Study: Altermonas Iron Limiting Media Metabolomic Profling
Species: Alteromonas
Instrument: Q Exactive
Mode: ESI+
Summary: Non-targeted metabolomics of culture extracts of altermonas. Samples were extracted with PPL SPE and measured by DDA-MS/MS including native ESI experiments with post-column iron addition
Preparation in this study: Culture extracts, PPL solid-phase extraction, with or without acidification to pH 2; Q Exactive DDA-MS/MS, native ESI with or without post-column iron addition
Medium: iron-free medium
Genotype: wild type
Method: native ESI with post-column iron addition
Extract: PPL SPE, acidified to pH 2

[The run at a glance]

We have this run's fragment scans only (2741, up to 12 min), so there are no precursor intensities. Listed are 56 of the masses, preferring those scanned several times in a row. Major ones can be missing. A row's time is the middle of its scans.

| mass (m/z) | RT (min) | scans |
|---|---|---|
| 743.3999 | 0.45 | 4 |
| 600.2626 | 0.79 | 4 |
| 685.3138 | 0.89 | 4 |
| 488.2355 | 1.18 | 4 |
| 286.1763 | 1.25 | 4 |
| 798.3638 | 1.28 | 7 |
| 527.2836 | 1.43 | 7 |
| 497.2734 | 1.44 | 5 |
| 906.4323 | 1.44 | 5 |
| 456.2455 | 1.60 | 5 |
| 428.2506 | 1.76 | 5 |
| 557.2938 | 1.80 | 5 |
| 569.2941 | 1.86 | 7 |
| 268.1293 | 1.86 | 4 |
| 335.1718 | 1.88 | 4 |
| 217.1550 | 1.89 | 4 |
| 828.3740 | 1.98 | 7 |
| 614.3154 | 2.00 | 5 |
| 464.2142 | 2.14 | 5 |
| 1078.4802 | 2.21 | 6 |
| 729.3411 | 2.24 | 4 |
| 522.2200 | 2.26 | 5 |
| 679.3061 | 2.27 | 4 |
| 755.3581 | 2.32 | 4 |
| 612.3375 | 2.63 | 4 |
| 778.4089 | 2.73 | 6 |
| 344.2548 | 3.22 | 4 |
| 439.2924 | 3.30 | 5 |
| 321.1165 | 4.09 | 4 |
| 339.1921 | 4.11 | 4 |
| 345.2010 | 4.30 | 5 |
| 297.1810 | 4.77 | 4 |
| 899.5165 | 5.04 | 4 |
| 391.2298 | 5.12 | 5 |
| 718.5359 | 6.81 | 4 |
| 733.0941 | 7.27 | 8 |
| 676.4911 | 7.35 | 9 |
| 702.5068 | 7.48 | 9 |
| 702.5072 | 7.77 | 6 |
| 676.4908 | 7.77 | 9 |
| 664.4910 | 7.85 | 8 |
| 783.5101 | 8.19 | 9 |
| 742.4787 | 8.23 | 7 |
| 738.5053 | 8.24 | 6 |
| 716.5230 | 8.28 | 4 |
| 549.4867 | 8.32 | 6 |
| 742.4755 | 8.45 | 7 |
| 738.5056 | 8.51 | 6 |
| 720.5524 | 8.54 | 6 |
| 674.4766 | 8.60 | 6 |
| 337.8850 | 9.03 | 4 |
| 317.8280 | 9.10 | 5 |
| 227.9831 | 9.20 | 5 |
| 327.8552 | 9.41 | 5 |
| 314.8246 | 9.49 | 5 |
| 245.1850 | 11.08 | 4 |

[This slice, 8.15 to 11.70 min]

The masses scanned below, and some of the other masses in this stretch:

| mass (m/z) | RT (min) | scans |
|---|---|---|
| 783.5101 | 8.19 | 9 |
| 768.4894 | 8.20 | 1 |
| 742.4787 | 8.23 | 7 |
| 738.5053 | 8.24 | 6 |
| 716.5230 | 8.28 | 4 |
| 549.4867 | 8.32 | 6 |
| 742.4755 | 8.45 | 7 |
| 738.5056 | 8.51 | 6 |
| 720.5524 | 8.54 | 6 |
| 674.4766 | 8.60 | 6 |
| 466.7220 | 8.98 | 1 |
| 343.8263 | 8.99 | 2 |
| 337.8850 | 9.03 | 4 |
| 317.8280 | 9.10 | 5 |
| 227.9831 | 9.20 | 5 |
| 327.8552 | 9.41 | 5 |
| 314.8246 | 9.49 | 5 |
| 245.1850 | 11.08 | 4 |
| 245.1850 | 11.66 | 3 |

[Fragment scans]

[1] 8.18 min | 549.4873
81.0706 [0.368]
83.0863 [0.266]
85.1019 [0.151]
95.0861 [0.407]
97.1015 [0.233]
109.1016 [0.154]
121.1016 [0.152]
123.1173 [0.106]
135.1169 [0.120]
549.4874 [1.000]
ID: Ion C35H65O4+, likely [M+H-H2O]+ of C35H66O5; structure open. Estimated probability 0.86. Class: Glycerolipids. This scan alone may not settle the call.
Fragment ions:
- 549.4874 = C35H65O4+ precursor
- 135.1169 = C10H15+
- 123.1173 = C9H15+
- 121.1016 = C9H13+
- 109.1016 = C8H13+
- 97.1015 = C7H13+
- 95.0861 = C7H11+
- 85.1019 = C6H13+
- 83.0863 = C6H11+
- 81.0706 = C6H9+

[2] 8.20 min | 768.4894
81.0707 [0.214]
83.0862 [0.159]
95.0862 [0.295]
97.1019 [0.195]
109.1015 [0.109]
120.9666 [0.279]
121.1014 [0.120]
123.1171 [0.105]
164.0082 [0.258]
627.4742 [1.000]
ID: Small ions: 123.1171 C9H15+, 121.1014 C9H13+, 109.1015 C8H13+, 97.1019 C7H13+, 95.0862 C7H11+, 83.0862 C6H11+, 81.0707 C6H9+. No confident formula. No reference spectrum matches.

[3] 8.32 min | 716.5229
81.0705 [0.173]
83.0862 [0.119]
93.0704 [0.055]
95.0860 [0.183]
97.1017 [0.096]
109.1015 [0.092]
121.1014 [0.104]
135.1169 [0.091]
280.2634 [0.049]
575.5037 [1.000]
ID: Fragments are those of a phosphatidylethanolamine. Mass fits PE 34:2, C39H74NO8P, as [M+H]+. Only the total of carbons and double bonds is known.
Fragment ions:
- 575.5037 = C37H67O4+
- 280.2634 = C18H34NO+
- 135.1169 = C10H15+
- 121.1014 = C9H13+
- 109.1015 = C8H13+
- 97.1017 = C7H13+
- 95.0860 = C7H11+
- 93.0704 = C7H9+
- 83.0862 = C6H11+
- 81.0705 = C6H9+

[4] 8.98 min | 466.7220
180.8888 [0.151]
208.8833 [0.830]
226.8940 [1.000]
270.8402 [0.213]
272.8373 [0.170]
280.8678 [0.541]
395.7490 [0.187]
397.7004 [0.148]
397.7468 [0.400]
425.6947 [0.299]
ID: Reads as inorganic or metal-containing ion. Estimated probability 0.80.

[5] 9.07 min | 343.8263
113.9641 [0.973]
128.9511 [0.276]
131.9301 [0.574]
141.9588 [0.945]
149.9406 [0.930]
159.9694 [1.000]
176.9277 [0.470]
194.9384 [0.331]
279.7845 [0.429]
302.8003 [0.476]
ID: Reads as inorganic or metal-containing ion. Estimated probability 0.80.

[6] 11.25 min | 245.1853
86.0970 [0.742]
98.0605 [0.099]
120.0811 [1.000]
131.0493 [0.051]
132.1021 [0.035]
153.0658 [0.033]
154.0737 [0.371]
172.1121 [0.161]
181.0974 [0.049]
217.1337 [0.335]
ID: Ion C12H25N2O3+, likely [M+H]+ of C12H24N2O3; structure open. Estimated probability 0.94. Class: Carboxylic acids and derivatives.
Fragment ions:
- 131.0493 = C9H7O+
- 120.0811 = C8H10N+
- 98.0605 = C5H8NO+
- 86.0970 = C5H12N+

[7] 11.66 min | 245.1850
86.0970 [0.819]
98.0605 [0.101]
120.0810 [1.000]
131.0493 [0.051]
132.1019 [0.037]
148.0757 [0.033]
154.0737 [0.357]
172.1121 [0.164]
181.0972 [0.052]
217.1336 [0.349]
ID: Ion C12H25N2O3+, likely [M+H]+ of C12H24N2O3; structure open. Estimated probability 0.94. Class: Carboxylic acids and derivatives.
Fragment ions:
- 131.0493 = C9H7O+
- 120.0810 = C8H10N+
- 98.0605 = C5H8NO+
- 86.0970 = C5H12N+

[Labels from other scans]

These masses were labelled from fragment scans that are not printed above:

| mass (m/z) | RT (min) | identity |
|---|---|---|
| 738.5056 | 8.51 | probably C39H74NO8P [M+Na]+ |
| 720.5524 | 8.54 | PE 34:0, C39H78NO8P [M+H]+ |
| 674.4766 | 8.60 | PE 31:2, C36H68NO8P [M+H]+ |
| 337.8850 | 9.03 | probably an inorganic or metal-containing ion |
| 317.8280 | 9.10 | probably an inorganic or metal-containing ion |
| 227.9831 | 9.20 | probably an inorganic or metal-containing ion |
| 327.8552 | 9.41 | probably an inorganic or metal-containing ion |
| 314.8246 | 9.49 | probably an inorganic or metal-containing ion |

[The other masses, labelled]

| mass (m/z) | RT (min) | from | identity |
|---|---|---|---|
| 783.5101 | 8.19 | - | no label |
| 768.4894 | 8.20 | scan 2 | no label |
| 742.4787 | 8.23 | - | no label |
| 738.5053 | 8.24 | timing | probably [M+Na]+ of the molecule that gives 716.5230 (PE 34:2) |
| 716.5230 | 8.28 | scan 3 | PE 34:2, C39H74NO8P [M+H]+ |
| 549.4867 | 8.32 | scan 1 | probably C35H66O5 [M+H-H2O]+ |
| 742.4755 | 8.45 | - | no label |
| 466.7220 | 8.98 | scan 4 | probably an inorganic or metal-containing ion |
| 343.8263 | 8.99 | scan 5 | probably an inorganic or metal-containing ion |
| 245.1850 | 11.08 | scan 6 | probably C12H24N2O3 [M+H]+ |
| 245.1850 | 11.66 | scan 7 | probably C12H24N2O3 [M+H]+ |

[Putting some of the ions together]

- At 8.28 min, 2 masses probably come from one molecule, PE 34:2 (C39H74NO8P): 716.5230 [M+H]+ and 738.5053 [M+Na]+.